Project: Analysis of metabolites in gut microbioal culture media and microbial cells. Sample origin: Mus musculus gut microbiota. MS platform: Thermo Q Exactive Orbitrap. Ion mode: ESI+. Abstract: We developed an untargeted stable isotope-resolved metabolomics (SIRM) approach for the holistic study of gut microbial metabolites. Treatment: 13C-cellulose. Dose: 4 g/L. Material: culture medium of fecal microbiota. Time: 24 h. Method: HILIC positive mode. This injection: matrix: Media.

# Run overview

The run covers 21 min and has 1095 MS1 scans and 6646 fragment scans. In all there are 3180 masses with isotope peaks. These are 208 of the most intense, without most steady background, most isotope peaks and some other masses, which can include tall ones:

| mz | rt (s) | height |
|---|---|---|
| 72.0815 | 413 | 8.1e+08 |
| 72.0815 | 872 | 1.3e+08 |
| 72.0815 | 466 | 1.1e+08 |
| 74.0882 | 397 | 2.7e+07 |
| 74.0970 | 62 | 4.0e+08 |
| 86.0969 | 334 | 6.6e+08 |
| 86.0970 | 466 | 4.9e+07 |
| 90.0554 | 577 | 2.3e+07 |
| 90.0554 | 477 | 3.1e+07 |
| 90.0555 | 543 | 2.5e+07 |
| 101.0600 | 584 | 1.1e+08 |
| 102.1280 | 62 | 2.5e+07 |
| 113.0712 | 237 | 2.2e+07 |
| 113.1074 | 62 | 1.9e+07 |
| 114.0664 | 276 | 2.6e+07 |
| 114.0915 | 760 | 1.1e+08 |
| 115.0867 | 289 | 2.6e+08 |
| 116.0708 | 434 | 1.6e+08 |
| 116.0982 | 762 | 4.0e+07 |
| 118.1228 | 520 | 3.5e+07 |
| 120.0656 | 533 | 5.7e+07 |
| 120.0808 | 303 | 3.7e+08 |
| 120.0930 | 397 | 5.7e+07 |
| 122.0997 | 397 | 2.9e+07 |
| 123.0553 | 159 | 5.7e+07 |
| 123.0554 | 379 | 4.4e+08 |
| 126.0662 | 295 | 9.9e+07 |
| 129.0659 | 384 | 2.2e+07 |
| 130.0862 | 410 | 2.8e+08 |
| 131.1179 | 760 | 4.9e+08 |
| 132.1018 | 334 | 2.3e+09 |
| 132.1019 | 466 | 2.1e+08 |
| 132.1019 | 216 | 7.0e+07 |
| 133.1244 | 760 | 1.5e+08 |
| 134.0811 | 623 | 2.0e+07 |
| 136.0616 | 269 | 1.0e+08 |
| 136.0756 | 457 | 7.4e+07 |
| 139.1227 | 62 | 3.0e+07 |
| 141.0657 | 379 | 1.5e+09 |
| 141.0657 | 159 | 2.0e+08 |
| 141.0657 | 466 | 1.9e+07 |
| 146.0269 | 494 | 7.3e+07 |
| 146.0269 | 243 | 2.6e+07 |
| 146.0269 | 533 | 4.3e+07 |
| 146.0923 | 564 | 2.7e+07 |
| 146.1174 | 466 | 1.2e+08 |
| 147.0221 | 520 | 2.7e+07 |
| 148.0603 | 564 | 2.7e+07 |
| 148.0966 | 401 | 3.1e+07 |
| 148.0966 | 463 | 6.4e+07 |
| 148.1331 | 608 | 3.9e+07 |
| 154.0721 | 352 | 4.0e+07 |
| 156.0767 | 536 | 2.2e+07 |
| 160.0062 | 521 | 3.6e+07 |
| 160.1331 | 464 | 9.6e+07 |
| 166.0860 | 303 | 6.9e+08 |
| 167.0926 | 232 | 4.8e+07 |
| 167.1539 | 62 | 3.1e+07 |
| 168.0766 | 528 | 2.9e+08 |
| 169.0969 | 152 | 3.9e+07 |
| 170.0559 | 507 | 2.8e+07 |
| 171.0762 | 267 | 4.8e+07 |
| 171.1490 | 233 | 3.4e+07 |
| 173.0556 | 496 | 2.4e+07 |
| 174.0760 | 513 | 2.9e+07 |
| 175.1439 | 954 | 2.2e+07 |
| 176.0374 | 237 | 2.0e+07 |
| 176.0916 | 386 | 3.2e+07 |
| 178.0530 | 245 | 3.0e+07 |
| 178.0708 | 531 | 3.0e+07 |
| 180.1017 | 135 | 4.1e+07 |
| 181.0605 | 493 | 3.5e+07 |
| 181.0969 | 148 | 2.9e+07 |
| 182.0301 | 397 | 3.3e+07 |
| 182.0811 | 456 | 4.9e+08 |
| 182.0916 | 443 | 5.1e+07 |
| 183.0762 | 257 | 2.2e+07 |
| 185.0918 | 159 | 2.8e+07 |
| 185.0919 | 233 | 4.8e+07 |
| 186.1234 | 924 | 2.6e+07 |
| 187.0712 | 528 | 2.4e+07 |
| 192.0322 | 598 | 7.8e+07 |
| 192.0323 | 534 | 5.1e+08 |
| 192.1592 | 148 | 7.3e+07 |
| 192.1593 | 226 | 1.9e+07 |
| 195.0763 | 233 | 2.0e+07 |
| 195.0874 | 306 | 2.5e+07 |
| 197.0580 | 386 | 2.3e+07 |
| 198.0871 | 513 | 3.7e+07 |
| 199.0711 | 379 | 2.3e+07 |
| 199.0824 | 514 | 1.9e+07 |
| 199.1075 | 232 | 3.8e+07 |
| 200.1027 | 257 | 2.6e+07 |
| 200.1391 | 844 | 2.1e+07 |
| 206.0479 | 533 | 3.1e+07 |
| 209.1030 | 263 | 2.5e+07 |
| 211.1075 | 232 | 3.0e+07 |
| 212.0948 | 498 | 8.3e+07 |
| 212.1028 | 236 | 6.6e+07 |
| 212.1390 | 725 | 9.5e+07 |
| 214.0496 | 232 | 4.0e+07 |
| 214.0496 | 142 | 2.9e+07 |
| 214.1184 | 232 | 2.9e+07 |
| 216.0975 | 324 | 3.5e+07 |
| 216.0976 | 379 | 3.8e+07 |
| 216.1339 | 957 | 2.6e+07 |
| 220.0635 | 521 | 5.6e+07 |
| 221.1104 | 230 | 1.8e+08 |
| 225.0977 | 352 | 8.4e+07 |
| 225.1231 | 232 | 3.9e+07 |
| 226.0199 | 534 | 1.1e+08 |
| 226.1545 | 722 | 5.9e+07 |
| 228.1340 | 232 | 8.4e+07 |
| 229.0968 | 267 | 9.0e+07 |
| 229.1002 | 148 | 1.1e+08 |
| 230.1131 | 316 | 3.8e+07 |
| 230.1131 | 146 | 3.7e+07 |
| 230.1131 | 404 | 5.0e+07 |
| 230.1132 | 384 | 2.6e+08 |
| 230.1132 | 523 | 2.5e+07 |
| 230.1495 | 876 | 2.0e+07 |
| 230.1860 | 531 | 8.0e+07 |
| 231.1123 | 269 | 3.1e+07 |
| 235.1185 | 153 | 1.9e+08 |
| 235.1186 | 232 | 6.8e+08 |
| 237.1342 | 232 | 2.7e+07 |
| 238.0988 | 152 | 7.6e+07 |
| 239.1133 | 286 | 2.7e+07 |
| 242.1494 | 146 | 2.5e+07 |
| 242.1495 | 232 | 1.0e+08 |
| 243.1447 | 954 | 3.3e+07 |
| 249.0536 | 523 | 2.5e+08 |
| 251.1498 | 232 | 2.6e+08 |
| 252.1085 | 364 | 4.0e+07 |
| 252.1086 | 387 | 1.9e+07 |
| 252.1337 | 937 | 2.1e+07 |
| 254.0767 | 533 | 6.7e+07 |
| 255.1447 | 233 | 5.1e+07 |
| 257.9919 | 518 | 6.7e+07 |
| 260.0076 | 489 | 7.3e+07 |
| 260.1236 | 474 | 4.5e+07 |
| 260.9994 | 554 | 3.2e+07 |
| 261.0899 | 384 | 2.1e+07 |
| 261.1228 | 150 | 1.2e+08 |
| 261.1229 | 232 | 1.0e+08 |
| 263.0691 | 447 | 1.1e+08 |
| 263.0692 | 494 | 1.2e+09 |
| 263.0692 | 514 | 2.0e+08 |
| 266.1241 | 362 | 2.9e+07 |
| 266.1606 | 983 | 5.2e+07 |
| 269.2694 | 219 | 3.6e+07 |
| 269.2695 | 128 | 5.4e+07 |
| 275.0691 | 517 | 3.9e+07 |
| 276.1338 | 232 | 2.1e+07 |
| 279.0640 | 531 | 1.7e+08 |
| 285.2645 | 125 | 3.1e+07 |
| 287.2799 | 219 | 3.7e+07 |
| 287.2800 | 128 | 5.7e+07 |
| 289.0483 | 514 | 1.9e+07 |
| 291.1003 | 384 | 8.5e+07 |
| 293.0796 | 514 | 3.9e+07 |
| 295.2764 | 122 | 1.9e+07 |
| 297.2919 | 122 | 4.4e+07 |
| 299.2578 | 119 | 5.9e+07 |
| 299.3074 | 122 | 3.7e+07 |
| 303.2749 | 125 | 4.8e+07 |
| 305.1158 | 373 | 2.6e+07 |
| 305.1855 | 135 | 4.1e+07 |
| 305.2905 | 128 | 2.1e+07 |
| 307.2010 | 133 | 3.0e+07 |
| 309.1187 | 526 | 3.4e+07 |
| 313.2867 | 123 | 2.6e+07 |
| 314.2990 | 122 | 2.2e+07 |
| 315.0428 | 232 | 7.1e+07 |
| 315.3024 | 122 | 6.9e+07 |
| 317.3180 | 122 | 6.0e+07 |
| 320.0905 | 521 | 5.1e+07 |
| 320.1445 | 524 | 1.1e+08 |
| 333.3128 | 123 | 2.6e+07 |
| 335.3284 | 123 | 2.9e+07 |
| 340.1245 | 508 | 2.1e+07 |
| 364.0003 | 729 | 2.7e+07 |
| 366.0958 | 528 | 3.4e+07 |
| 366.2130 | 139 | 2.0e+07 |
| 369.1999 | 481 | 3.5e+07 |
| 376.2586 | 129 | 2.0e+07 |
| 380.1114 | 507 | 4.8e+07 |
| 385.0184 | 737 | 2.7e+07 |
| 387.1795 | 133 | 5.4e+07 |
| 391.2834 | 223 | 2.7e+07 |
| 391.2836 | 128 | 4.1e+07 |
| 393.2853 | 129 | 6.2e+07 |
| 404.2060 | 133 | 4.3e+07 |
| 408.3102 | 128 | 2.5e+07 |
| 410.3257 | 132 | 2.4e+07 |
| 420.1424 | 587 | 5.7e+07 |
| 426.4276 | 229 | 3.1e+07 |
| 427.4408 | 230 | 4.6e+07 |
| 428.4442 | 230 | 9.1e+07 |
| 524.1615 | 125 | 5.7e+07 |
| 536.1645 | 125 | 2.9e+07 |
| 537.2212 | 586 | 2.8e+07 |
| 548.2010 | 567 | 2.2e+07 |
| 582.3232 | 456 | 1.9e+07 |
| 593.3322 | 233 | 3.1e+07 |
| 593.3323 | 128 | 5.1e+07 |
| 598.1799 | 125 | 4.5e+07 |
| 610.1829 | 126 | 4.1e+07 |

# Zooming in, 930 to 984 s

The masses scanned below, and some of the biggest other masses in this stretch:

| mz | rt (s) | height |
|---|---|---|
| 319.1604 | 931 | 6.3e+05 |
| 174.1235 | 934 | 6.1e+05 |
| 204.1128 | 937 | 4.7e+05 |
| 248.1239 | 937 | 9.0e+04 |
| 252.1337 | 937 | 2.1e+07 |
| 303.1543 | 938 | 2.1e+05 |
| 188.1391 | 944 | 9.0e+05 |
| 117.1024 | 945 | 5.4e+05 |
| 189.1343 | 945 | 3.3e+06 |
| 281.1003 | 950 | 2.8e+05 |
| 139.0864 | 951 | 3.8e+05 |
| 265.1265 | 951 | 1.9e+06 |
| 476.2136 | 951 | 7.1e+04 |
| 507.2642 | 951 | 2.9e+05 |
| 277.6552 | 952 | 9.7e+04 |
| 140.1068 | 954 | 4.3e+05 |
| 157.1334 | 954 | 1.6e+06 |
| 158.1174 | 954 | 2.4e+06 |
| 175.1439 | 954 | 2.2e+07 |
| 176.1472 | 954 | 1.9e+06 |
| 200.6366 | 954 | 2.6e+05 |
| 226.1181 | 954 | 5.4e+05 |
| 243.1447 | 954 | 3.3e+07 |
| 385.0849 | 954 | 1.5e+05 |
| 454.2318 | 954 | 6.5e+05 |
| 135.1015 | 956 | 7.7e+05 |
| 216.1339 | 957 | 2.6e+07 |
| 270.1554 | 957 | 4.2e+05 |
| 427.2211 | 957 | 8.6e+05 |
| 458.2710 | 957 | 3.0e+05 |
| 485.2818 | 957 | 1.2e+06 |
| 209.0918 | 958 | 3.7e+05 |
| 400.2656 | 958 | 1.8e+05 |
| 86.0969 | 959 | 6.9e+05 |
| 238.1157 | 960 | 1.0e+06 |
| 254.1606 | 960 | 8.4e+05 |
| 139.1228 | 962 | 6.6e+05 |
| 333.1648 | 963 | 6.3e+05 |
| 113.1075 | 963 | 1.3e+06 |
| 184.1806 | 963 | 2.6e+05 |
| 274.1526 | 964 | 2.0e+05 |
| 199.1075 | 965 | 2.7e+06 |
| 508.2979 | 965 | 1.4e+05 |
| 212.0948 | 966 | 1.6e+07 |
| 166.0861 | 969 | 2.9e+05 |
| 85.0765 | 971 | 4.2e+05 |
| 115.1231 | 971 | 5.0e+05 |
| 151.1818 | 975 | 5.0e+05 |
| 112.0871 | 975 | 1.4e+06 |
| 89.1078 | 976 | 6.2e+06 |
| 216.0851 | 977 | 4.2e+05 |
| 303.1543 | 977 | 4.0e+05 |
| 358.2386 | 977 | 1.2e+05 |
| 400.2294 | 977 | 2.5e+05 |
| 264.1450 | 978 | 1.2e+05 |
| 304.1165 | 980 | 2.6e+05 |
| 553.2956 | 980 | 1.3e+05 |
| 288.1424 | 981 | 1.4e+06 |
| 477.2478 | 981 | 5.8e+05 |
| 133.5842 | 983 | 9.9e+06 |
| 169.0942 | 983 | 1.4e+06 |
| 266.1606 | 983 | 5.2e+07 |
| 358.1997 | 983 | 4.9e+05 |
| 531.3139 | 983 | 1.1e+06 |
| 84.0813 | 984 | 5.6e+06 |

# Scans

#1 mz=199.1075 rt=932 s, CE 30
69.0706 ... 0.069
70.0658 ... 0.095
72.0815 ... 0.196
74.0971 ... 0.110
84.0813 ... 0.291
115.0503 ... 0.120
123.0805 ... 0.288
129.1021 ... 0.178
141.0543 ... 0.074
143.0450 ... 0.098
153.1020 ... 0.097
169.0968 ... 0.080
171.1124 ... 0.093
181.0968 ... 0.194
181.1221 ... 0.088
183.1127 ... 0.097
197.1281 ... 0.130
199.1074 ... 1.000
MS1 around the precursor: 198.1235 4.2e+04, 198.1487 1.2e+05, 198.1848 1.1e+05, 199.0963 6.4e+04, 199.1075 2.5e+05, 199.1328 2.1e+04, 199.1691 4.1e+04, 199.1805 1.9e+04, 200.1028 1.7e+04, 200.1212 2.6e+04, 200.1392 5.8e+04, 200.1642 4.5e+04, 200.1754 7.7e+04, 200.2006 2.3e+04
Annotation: Composition C9H15N2O3+; not identified further. Estimated probability 0.99.
Fragment ions:
  69.0706 = C5H9+ (loss of C4H6N2O3)
  70.0658 = C4H8N+ (loss of C5H7NO3)
  72.0815 = C4H10N+ (loss of C5H5NO3)
  74.0971 = C4H12N+ (loss of C5H3NO3)
  84.0813 = C5H10N+ (loss of C4H5NO3)
  115.0503 = C4H7N2O2+ (loss of C5H8O)
  123.0805 = C8H11O+ (loss of CH4N2O2)
  129.1021 = C6H13N2O+ (loss of C3H2O2)
  141.0543 = C7H9O3+ (loss of C2H6N2)
  143.0450 = C5H7N2O3+ (loss of C4H8)
  153.1020 = C8H13N2O+ (loss of CH2O2)
  169.0968 = C8H13N2O2+ (loss of CH2O)
  171.1124 = C8H15N2O2+ (loss of CO)
  181.0968 = C9H13N2O2+ (loss of H2O)
  199.1074 = precursor

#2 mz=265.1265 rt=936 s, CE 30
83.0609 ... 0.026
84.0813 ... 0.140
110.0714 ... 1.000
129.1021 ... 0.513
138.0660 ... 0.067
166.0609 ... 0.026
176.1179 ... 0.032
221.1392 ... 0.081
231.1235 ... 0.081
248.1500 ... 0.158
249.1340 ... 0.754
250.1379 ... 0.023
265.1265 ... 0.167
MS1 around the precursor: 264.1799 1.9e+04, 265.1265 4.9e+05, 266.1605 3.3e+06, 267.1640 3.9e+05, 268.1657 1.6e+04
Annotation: Composition C10H18N4NaO3+; not identified further. Estimated probability 0.97. Class: Carboxylic acids and derivatives. Another ion of the same compound would help confirm this.
Fragment ions:
  84.0813 = C5H10N+ (loss of C5H8N3NaO3)
  110.0714 = C5H8N3+ (loss of C5H10NNaO3)
  129.1021 = C6H13N2O+ (loss of C4H5N2NaO2)
  138.0660 = C6H8N3O+ (loss of C4H10NNaO2)
  265.1265 = precursor

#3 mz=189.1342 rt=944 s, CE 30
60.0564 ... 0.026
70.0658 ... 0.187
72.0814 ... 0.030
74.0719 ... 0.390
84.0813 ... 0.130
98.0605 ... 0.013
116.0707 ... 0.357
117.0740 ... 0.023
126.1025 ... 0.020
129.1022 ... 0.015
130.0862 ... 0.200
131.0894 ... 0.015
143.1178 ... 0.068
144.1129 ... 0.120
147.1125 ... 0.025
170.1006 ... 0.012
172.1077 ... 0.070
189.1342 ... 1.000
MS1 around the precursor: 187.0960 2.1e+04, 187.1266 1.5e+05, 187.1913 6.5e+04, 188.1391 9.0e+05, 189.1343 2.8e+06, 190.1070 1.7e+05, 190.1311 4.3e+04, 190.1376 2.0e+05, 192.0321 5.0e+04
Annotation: [M+H]+ of C7H16N4O2. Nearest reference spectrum Targinine, C(CCC(N)C(=O)O)NC(=N)NC; the fit is partial, so an isomer is as likely.
Fragment ions:
  70.0658 = C4H8N+ (loss of C3H9N3O2)
  72.0814 = C4H10N+ (loss of C3H7N3O2)
  116.0707 = C5H10NO2+ (loss of C2H7N3)
  126.1025 = C6H12N3+ (loss of CH5NO2)
  144.1129 = C6H14N3O+ (loss of CH3NO)
  172.1077 = C7H14N3O2+ (loss of NH3)
  189.1342 = precursor

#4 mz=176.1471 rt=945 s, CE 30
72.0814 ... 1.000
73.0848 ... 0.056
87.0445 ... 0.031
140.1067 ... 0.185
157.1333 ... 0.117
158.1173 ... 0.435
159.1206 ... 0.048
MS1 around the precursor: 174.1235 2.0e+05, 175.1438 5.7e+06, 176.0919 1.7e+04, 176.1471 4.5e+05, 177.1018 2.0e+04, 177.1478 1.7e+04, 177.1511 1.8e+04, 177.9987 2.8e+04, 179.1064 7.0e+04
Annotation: Ion C8H19N2O2+, likely [M+H]+ of C8H18N2O2; structure open. The selected precursor is its M+1 isotope peak. Estimated probability 0.91.

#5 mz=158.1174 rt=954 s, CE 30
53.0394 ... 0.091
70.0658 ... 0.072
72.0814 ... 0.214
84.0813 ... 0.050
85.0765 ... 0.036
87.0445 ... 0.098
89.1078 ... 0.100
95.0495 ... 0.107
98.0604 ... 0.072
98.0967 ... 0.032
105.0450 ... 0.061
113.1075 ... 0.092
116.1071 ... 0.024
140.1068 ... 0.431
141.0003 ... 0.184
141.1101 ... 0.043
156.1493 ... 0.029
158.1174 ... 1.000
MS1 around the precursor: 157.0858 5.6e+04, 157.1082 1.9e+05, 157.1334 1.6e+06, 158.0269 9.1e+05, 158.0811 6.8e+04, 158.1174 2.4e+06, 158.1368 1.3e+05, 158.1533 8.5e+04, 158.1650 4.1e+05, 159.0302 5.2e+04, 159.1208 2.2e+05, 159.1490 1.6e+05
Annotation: Composition C8H16NO2+; not identified further. Estimated probability 0.98.
Fragment ions:
  53.0394 = C4H5+ (loss of C4H11NO2)
  70.0658 = C4H8N+ (loss of C4H8O2)
  72.0814 = C4H10N+ (loss of C4H6O2)
  84.0813 = C5H10N+ (loss of C3H6O2)
  87.0445 = C4H7O2+ (loss of C4H9N)
  95.0495 = C6H7O+
  98.0604 = C5H8NO+ (loss of C3H8O)
  98.0967 = C6H12N+ (loss of C2H4O2)
  116.1071 = C6H14NO+ (loss of C2H2O)
  140.1068 = C8H14NO+ (loss of H2O)
  158.1174 = precursor

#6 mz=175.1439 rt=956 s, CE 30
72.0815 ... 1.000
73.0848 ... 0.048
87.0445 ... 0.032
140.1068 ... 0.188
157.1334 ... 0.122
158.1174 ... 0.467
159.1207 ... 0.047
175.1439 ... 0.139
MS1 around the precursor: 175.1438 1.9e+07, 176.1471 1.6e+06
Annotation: Appears at about the same time as scan 5, and together they fit one molecule, C8H15NO2, as [M+H]+ there and [M+NH4]+ here. The ion is then C8H19N2O2+.
Structure candidates for C8H18N2O2 [M+H]+, most likely first:
  4-(4-aminobutylamino)butanoic acid, NCCCCNCCCC(=O)O (in silico) 10%
  CC(O)CC(=O)NCCCCN (in silico) 3%
  not listed 87%
Fragment ions:
  72.0815 = C4H10N+ (loss of C4H9NO2)
  140.1068 = C8H14NO+ (loss of H2O + NH3)
  157.1334 = C8H17N2O+ (loss of H2O)
  158.1174 = C8H16NO2+ (loss of NH3)
  175.1439 = precursor

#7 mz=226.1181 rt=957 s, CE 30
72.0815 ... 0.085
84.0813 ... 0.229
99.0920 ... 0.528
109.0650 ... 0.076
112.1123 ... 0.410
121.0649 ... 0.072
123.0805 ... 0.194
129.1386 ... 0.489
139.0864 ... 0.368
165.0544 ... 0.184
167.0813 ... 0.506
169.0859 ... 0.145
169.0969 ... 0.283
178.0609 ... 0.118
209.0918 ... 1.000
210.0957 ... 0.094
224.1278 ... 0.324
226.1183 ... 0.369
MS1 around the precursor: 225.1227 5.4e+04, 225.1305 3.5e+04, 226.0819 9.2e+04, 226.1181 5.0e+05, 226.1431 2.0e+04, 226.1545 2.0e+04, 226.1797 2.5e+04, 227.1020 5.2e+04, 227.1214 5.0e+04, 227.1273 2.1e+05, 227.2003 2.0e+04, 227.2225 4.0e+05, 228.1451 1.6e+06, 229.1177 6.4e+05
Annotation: Ion formula probably C10H16N3O3+. Estimated probability 0.79.
Fragment ions:
  72.0815 = C4H10N+ (loss of C6H6N2O3)
  84.0813 = C5H10N+ (loss of C5H6N2O3)
  99.0920 = C5H11N2+ (loss of C5H5NO3)
  109.0650 = C7H9O+ (loss of C3H7N3O2)
  112.1123 = C7H14N+ (loss of C3H2N2O3)
  121.0649 = C8H9O+ (loss of C2H7N3O2)
  123.0805 = C8H11O+ (loss of C2H5N3O2)
  139.0864 = C7H11N2O+ (loss of C3H5NO2)
  165.0544 = C9H9O3+ (loss of CH7N3)
  167.0813 = C8H11N2O2+ (loss of C2H5NO)
  169.0969 = C8H13N2O2+ (loss of C2H3NO)
  178.0609 = C8H8N3O2+
  209.0918 = C10H13N2O3+ (loss of NH3)
  226.1183 = precursor

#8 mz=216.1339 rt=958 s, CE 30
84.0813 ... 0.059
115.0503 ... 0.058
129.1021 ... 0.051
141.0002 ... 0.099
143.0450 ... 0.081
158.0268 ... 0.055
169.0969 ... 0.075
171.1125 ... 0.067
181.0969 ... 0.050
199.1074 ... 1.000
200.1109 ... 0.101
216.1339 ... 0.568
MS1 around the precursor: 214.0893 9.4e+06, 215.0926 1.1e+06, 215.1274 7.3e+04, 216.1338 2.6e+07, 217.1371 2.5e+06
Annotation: Composition C9H18N3O3+; not identified further. Estimated probability 0.99. Class: Carboxylic acids and derivatives.
Fragment ions:
  84.0813 = C5H10N+ (loss of C4H8N2O3)
  115.0503 = C4H7N2O2+ (loss of C5H11NO)
  129.1021 = C6H13N2O+ (loss of C3H5NO2)
  143.0450 = C5H7N2O3+ (loss of C4H11N)
  169.0969 = C8H13N2O2+ (loss of CH5NO)
  171.1125 = C8H15N2O2+ (loss of CH3NO)
  181.0969 = C9H13N2O2+ (loss of H2O + NH3)
  199.1074 = C9H15N2O3+ (loss of NH3)
  216.1339 = precursor

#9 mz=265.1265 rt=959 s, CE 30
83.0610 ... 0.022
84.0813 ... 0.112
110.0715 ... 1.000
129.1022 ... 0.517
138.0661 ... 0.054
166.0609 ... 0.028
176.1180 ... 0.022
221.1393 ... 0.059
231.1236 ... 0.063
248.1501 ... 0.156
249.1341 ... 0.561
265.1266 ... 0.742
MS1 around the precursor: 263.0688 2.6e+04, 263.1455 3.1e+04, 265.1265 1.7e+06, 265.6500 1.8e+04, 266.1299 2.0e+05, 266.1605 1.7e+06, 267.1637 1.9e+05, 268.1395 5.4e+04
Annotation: Composition C10H18N4NaO3+; not identified further. Estimated probability 0.97. Class: Carboxylic acids and derivatives. Another ion of the same compound would help confirm this.
Fragment ions:
  84.0813 = C5H10N+ (loss of C5H8N3NaO3)
  110.0715 = C5H8N3+ (loss of C5H10NNaO3)
  129.1022 = C6H13N2O+ (loss of C4H5N2NaO2)
  138.0661 = C6H8N3O+ (loss of C4H10NNaO2)
  265.1266 = precursor

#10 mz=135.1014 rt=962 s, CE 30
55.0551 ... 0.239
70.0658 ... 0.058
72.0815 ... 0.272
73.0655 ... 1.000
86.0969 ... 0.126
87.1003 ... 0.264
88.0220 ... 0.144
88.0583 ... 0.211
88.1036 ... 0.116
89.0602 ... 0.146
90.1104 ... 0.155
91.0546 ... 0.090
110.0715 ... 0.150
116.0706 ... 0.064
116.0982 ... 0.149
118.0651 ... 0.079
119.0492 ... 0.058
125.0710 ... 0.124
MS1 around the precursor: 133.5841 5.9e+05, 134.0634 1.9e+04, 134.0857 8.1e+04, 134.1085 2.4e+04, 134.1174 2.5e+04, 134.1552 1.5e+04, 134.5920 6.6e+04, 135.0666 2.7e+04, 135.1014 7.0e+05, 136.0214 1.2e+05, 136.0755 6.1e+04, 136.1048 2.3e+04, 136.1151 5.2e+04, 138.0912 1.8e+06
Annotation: Losses from the precursor: C2H6O to 89.0602. Small ions: 89.0602 C4H9O2+, 86.0969 C5H12N+, 73.0655 C4H9O+, 72.0815 C4H10N+, 70.0658 C4H8N+.

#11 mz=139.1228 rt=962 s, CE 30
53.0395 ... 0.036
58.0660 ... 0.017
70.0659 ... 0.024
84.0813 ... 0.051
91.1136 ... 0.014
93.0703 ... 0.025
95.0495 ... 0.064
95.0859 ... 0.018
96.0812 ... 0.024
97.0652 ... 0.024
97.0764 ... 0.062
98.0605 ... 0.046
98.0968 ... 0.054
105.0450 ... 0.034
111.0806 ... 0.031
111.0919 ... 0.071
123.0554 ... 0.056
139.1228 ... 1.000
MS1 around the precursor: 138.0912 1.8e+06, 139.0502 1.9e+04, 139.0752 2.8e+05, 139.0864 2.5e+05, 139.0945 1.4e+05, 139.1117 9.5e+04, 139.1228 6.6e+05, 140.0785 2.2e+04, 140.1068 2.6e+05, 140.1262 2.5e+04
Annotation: Ion formula probably C8H15N2+. Estimated probability 0.83. The spectrum may be mixed.
Fragment ions:
  53.0395 = C4H5+ (loss of C4H10N2)
  58.0660 = C3H8N+ (loss of C5H7N)
  70.0659 = C4H8N+ (loss of C4H7N)
  84.0813 = C5H10N+ (loss of C3H5N)
  93.0703 = C7H9+ (loss of CH6N2)
  95.0859 = C7H11+ (loss of CH4N2)
  96.0812 = C6H10N+ (loss of C2H5N)
  97.0764 = C5H9N2+ (loss of C3H6)
  98.0968 = C6H12N+ (loss of C2H3N)
  111.0919 = C6H11N2+ (loss of C2H4)
  139.1228 = precursor

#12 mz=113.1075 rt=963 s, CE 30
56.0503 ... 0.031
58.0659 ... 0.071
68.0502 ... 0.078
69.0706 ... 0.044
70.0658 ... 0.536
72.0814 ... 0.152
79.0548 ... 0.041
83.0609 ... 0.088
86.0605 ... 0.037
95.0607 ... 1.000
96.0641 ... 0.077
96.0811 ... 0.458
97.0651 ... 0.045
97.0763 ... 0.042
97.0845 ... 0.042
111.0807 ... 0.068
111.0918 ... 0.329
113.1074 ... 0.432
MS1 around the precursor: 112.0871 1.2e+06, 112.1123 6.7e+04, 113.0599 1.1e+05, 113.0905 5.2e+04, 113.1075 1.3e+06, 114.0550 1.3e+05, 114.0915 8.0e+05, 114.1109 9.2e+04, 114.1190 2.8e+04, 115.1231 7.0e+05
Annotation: Ion C6H13N2+, likely [M+H]+ of C6H12N2; structure open.

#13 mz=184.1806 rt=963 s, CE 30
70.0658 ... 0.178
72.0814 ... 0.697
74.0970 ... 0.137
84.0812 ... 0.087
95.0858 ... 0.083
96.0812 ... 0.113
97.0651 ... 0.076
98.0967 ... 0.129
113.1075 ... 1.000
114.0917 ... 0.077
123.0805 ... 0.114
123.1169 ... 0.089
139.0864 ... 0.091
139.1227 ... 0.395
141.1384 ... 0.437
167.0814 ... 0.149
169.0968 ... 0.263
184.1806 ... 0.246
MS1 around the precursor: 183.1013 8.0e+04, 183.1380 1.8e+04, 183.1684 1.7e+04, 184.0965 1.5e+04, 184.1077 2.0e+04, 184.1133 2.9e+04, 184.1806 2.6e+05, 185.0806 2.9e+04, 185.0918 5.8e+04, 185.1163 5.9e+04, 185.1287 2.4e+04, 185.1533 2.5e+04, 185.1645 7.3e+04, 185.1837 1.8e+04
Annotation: Ion C10H22N3+, likely [M+H]+ of C10H21N3; structure open. Estimated probability 0.74.
Fragment ions:
  70.0658 = C4H8N+ (loss of C6H14N2)
  72.0814 = C4H10N+ (loss of C6H12N2)
  74.0970 = C4H12N+ (loss of C6H10N2)
  84.0812 = C5H10N+ (loss of C5H12N2)
  95.0858 = C7H11+ (loss of C3H11N3)
  96.0812 = C6H10N+ (loss of C4H12N2)
  98.0967 = C6H12N+ (loss of C4H10N2)
  113.1075 = C6H13N2+ (loss of C4H9N)
  123.1169 = C9H15+ (loss of CH7N3)
  139.1227 = C8H15N2+ (loss of C2H7N)
  141.1384 = C8H17N2+ (loss of C2H5N)
  184.1806 = precursor

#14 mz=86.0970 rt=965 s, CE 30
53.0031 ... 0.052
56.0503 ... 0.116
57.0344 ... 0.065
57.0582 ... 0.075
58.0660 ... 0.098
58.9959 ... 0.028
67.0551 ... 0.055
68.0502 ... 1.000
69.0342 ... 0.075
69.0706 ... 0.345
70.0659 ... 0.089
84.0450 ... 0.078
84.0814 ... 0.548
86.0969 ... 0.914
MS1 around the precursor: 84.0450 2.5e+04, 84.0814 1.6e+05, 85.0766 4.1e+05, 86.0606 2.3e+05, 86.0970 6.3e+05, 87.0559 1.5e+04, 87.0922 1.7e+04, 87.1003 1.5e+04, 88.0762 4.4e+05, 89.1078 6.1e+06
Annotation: Ion C5H12N+, likely [M+H]+ of C5H11N; structure open.

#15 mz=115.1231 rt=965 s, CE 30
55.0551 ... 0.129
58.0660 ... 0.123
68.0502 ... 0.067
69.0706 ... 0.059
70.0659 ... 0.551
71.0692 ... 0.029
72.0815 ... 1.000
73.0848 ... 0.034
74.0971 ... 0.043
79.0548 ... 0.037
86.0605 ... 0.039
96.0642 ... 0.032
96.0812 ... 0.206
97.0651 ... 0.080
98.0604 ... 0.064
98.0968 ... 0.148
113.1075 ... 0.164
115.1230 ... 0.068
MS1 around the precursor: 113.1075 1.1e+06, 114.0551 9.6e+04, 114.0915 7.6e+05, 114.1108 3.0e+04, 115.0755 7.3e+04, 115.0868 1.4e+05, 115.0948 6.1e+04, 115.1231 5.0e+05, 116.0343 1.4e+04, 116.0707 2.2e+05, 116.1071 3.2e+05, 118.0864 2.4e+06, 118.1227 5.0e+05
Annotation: Composition C6H15N2+; not identified further. Estimated probability 0.99.
Fragment ions:
  55.0551 = C4H7+ (loss of C2H8N2)
  58.0660 = C3H8N+ (loss of C3H7N)
  69.0706 = C5H9+ (loss of CH6N2)
  70.0659 = C4H8N+ (loss of C2H7N)
  72.0815 = C4H10N+ (loss of C2H5N)
  74.0971 = C4H12N+ (loss of C2H3N)
  98.0968 = C6H12N+ (loss of NH3)
  115.1230 = precursor

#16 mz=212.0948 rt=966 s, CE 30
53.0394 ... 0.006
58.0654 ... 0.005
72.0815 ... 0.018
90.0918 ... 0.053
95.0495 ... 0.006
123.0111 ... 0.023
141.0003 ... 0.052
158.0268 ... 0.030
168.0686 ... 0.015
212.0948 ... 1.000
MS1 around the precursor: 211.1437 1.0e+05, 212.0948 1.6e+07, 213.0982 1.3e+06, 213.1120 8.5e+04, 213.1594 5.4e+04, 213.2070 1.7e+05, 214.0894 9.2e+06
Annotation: Ion formula probably C7H18NO4S+. Estimated probability 0.78.
Structure candidates for C7H17NO4S [M+H]+, most likely first:
  C[N+](C)(CCO)CCCS(=O)(=O)[O-] 40%
  CCN(CCO)CCCS(=O)(=O)O (in silico) 3%
  not listed 57%
Fragment ions:
  53.0394 = C4H5+
  58.0654 = C3H8N+ (loss of C4H10O4S)
  72.0815 = C4H10N+ (loss of C3H8O4S)
  90.0918 = C4H12NO+ (loss of C3H6O3S)
  95.0495 = C6H7O+
  123.0111 = C3H7O3S+ (loss of C4H11NO)
  168.0686 = C5H14NO3S+ (loss of C2H4O)
  212.0948 = precursor

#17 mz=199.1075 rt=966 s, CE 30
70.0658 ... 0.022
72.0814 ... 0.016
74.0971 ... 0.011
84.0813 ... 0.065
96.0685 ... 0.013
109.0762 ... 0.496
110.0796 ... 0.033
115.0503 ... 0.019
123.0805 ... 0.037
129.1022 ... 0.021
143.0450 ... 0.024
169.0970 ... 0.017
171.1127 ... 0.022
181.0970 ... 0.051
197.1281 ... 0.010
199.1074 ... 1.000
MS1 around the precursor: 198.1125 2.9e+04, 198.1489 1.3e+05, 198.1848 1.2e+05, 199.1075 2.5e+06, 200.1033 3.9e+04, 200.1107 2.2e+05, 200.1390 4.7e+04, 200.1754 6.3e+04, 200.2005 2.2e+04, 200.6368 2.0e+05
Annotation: Composition C9H15N2O3+; not identified further. Estimated probability 0.99.
Fragment ions:
  70.0658 = C4H8N+ (loss of C5H7NO3)
  84.0813 = C5H10N+ (loss of C4H5NO3)
  109.0762 = C6H9N2+ (loss of C3H6O3)
  123.0805 = C8H11O+ (loss of CH4N2O2)
  129.1022 = C6H13N2O+ (loss of C3H2O2)
  143.0450 = C5H7N2O3+ (loss of C4H8)
  171.1127 = C8H15N2O2+ (loss of CO)
  181.0970 = C9H13N2O2+ (loss of H2O)
  199.1074 = precursor

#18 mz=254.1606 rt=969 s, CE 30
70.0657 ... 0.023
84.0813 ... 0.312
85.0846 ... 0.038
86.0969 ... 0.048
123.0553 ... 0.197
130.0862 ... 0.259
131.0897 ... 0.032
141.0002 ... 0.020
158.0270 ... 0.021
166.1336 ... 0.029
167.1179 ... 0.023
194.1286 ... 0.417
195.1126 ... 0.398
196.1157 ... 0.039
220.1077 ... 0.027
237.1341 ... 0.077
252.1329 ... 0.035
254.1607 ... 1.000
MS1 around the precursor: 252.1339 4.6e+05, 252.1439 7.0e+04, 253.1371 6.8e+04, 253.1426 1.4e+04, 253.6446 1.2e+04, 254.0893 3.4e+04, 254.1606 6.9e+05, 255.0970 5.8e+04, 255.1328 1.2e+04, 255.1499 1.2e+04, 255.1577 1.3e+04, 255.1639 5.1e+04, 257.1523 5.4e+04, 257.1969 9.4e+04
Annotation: Ion C11H20N5O2+, likely [M+H]+ of C11H19N5O2; structure open. Estimated probability 0.92. Class: Carboxylic acids and derivatives.
Fragment ions:
  70.0657 = C4H8N+ (loss of C7H12N4O2)
  84.0813 = C5H10N+ (loss of C6H10N4O2)
  86.0969 = C5H12N+ (loss of C6H8N4O2)
  123.0553 = C6H7N2O+ (loss of C5H13N3O)
  130.0862 = C6H12NO2+ (loss of C5H8N4)
  166.1336 = C9H16N3+ (loss of C2H4N2O2)
  167.1179 = C9H15N2O+ (loss of C2H5N3O)
  194.1286 = C10H16N3O+ (loss of CH4N2O)
  195.1126 = C10H15N2O2+ (loss of CH5N3)
  237.1341 = C11H17N4O2+ (loss of NH3)
  254.1607 = precursor

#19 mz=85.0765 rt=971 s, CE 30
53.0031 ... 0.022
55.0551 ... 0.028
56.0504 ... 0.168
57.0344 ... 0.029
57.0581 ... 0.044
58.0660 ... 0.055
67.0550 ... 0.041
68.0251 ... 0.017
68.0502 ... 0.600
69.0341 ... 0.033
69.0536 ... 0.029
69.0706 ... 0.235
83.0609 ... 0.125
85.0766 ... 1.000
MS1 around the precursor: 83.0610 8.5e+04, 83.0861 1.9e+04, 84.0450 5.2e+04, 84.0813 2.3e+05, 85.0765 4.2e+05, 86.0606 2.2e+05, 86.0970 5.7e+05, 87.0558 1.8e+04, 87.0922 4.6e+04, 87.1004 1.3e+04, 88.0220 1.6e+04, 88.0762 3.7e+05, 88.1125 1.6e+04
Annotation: Ion formula probably C4H9N2+. Estimated probability 0.73.
Fragment ions:
  56.0504 = C3H6N+ (loss of CH3N)
  58.0660 = C3H8N+ (loss of HCN)
  68.0502 = C4H6N+ (loss of NH3)
  85.0766 = precursor

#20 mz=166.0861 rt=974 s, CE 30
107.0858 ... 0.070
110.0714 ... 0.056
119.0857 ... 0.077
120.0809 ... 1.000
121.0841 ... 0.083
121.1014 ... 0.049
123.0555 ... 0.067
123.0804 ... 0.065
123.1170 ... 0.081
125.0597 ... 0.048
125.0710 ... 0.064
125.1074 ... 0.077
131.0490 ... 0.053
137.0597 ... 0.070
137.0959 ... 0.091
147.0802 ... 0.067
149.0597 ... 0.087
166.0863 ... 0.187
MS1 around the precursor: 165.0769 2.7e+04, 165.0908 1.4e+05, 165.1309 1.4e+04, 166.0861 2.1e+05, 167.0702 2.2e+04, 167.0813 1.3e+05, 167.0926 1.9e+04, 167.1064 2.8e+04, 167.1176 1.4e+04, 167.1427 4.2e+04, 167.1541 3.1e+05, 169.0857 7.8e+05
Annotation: [M+H]+ of C9H11NO2, probably Phenylalanine, NC(Cc1ccccc1)C(=O)O. Estimated probability 0.88. Class: Carboxylic acids and derivatives.
Structure candidates for C9H11NO2 [M+H]+, most likely first:
  Phenylalanine, NC(Cc1ccccc1)C(=O)O 88%
  not listed 12%
Fragment ions:
  107.0858 = C8H11+ (loss of CHNO2)
  120.0809 = C8H10N+ phenylalanine immonium
  123.0804 = C8H11O+ (loss of HNCO)
  125.0597 = C7H9O2+ (loss of C2H3N)
  131.0490 = C9H7O+ (loss of H2O + NH3)
  137.0597 = C8H9O2+ (loss of CH3N)
  149.0597 = C9H9O2+ (loss of NH3)
  166.0863 = precursor

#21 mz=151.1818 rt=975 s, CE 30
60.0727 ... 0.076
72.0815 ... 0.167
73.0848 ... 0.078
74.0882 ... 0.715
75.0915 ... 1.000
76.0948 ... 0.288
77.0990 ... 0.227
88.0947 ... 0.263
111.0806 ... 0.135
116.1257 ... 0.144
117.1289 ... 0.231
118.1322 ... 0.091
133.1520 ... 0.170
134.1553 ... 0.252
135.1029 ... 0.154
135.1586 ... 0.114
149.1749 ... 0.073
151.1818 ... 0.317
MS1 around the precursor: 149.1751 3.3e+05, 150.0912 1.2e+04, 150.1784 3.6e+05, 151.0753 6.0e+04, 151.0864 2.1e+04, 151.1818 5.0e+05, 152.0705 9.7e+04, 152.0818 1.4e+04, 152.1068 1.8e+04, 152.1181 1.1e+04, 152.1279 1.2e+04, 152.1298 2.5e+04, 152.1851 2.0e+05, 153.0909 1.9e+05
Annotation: Losses from the precursor: NH3 to 134.1553.

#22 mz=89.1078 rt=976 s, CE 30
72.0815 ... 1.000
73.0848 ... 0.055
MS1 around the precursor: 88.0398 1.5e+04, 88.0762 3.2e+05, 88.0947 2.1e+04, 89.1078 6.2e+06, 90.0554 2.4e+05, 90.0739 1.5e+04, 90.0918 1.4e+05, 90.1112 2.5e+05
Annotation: Ion C4H13N2+, likely [M+H]+ of C4H12N2; structure open. Estimated probability 0.81.
Structure candidates for C4H12N2 [M+H]+, most likely first:
  Putrescine, NCCCCN 16%
  1,1-Dimethylethylenediamine, CN(C)CCN 5%
  N-Ethylethylenediamine, CCNCCN 3%
  not listed 76%
Fragment ions:
  72.0815 = C4H10N+ (loss of NH3)

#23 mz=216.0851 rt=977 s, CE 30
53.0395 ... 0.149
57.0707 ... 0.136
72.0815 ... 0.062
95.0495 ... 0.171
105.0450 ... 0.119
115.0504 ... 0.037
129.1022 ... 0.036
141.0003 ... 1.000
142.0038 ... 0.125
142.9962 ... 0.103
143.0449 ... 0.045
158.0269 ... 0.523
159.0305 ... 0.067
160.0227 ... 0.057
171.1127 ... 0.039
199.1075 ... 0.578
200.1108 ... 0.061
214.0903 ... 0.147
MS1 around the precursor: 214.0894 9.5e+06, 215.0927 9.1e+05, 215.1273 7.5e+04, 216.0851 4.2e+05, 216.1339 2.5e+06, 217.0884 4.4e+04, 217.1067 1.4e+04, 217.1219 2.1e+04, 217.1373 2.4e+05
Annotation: Small ions: 105.0450 C6H5N2+, 95.0495 C6H7O+, 72.0815 C4H10N+, 57.0707 C4H9+, 53.0395 C4H5+. The spectrum may be mixed.

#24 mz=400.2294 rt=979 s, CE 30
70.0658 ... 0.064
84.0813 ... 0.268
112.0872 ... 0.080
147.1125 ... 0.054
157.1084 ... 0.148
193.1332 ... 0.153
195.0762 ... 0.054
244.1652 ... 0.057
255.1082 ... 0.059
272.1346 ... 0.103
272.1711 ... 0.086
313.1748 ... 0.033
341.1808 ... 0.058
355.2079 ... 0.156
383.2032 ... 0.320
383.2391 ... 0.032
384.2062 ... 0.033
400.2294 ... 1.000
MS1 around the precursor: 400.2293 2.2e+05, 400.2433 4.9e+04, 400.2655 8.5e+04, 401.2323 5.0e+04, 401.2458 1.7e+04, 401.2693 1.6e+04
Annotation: Ion formula probably C16H30N7O5+. The call may need more than this one scan. Estimated probability 0.58.
Fragment ions:
  70.0658 = C4H8N+
  84.0813 = C5H10N+
  112.0872 = C5H10N3+
  147.1125 = C6H15N2O2+
  157.1084 = C6H13N4O+
  193.1332 = C11H17N2O+
  195.0762 = C9H11N2O3+
  244.1652 = C11H22N3O3+ (loss of C5H8N4O2)
  272.1346 = C10H18N5O4+ (loss of C6H12N2O)
  272.1711 = C11H22N5O3+ (loss of C5H8N2O2)
  355.2079 = C15H27N6O4+ (loss of CH3NO)
  383.2032 = C16H27N6O5+ (loss of NH3)
  400.2294 = precursor

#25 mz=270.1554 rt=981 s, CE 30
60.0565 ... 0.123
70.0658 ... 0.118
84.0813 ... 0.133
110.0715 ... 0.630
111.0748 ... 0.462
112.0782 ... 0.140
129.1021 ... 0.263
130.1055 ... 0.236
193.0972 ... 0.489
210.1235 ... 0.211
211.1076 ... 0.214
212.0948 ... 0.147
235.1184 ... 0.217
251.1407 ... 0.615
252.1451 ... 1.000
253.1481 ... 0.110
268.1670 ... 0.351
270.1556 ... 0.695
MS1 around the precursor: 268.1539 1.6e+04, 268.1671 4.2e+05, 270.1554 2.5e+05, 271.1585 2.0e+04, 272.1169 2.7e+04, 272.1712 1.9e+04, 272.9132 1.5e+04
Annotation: Losses from the precursor: H2O to 252.1451, H2O + NH3 to 235.1184. Small ions: 70.0658 C4H8N+.

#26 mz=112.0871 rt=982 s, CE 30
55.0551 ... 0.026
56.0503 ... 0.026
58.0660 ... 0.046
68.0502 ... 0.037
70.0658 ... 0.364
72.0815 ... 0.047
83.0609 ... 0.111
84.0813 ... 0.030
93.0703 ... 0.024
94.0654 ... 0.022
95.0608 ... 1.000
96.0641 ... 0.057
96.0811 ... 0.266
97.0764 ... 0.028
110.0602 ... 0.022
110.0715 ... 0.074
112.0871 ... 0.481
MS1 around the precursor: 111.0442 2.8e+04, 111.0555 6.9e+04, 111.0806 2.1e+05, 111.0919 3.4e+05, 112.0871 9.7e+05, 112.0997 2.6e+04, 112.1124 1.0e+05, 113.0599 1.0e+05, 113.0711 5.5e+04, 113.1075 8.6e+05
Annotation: Composition C5H10N3+; not identified further. Estimated probability 1.00.
Fragment ions:
  58.0660 = C3H8N+ (loss of C2H2N2)
  70.0658 = C4H8N+ (loss of CH2N2)
  72.0815 = C4H10N+ (loss of CN2)
  83.0609 = C4H7N2+ (loss of CH3N)
  95.0608 = C5H7N2+ (loss of NH3)
  112.0871 = precursor

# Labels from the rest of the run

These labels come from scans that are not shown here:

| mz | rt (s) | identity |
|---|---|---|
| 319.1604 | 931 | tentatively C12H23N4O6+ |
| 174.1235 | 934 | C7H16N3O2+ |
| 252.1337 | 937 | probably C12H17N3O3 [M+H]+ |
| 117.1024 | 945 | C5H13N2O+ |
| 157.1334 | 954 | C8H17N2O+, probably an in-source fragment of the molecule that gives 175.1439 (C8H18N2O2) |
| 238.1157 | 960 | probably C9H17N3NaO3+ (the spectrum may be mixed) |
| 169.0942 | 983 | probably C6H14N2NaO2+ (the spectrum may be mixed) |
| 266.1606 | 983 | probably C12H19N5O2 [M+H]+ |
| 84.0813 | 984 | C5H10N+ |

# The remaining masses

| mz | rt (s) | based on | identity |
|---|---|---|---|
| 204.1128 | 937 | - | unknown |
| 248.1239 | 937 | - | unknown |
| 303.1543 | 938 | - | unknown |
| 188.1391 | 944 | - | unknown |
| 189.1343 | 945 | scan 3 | tentatively Targinine or an isomer, C7H16N4O2 [M+H]+ |
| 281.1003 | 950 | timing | probably [M+K]+ of the molecule that gives 265.1265 (C10H18N4O3) |
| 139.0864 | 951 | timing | probably an in-source fragment of the molecule that gives 226.1181 (tentatively C10H15N3O3) |
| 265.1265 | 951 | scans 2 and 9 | probably C10H18N4NaO3+, which with 243.1447, 281.1003, 485.2818 and 507.2642 fits [M+Na]+ of C10H18N4O3 |
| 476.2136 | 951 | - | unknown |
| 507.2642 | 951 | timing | probably [2M+Na]+ of the molecule that gives 265.1265 (C10H18N4O3) |
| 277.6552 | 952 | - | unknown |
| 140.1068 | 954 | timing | probably an in-source fragment of the molecule that gives 175.1439 (C8H18N2O2) |
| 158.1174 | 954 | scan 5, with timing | probably [M+H-NH3]+ of the molecule that gives 175.1439 (C8H18N2O2) |
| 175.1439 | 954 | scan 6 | probably C8H18N2O2 [M+H]+ |
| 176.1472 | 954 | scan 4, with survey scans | probably an isotope peak of 175.1439 |
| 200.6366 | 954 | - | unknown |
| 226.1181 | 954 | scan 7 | tentatively C10H16N3O3+, which with 209.0918 and 139.0864 fits [M+H]+ of C10H15N3O3 |
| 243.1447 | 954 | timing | probably [M+H]+ of the molecule that gives 265.1265 (C10H18N4O3) |
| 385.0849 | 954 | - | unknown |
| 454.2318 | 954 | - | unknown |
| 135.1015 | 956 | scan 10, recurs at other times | unknown (perhaps background, or a peak's tail) |
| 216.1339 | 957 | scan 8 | C9H18N3O3+ |
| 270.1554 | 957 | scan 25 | unknown |
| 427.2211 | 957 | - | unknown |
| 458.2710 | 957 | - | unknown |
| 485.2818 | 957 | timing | probably [2M+H]+ of the molecule that gives 265.1265 (C10H18N4O3) |
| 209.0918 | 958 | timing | probably [M+H-NH3]+ of the molecule that gives 226.1181 (tentatively C10H15N3O3) |
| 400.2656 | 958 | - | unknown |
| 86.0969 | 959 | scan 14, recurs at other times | probably C5H11N [M+H]+ (perhaps background, or a peak's tail) |
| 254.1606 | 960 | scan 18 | probably C11H19N5O2 [M+H]+ |
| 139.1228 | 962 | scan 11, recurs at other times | tentatively C8H15N2+ (the spectrum may be mixed) (perhaps background, or a peak's tail) |
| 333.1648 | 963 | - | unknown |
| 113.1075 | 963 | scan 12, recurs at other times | probably C6H12N2 [M+H]+ (perhaps background, or a peak's tail) |
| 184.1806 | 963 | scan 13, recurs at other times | probably C10H21N3 [M+H]+ (perhaps background, or a peak's tail) |
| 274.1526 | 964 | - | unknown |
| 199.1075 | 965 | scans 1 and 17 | C9H15N2O3+ |
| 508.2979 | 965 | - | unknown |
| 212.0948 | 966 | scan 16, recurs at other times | tentatively C7H18NO4S+ (perhaps background, or a peak's tail) |
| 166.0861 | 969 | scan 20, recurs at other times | likely Phenylalanine, C9H11NO2 [M+H]+ (perhaps background, or a peak's tail) |
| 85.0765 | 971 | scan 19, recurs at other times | tentatively C4H9N2+ (perhaps background, or a peak's tail) |
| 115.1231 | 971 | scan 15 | C6H15N2+ |
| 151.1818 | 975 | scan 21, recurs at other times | unknown (perhaps background, or a peak's tail) |
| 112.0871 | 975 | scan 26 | C5H10N3+ |
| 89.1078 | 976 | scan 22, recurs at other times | probably C4H12N2 [M+H]+ (perhaps background, or a peak's tail) |
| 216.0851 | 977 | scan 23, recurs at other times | unknown (perhaps background, or a peak's tail) |
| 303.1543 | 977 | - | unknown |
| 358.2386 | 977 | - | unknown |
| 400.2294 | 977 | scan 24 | tentatively C16H30N7O5+ |
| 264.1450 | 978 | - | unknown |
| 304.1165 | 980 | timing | probably [M+K]+ of the molecule that gives 266.1606 (C12H19N5O2) |
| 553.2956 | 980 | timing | probably [2M+Na]+ of the molecule that gives 266.1606 (C12H19N5O2) |
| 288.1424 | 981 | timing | probably [M+Na]+ of the molecule that gives 266.1606 (C12H19N5O2) |
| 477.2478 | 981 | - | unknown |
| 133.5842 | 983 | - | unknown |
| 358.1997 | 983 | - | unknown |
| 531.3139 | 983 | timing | probably [2M+H]+ of the molecule that gives 266.1606 (C12H19N5O2) |

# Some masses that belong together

- At 951 s, 5 masses probably come from one molecule, C10H18N4O3: 265.1265 [M+Na]+, 243.1447 [M+H]+, 281.1003 [M+K]+, 485.2818 [2M+H]+ and 507.2642 [2M+Na]+.
- At 954 s, 4 masses probably come from one molecule, C8H18N2O2: 175.1439 [M+H]+, 158.1174 [M+H-NH3]+, 140.1068 fragment and 157.1334 fragment.
- At 954 s, 3 masses probably come from one molecule, C10H15N3O3: 226.1181 [M+H]+, 209.0918 [M+H-NH3]+ and 139.0864 fragment.
- At 983 s, 5 masses probably come from one molecule, C12H19N5O2: 266.1606 [M+H]+, 288.1424 [M+Na]+, 304.1165 [M+K]+, 531.3139 [2M+H]+ and 553.2956 [2M+Na]+.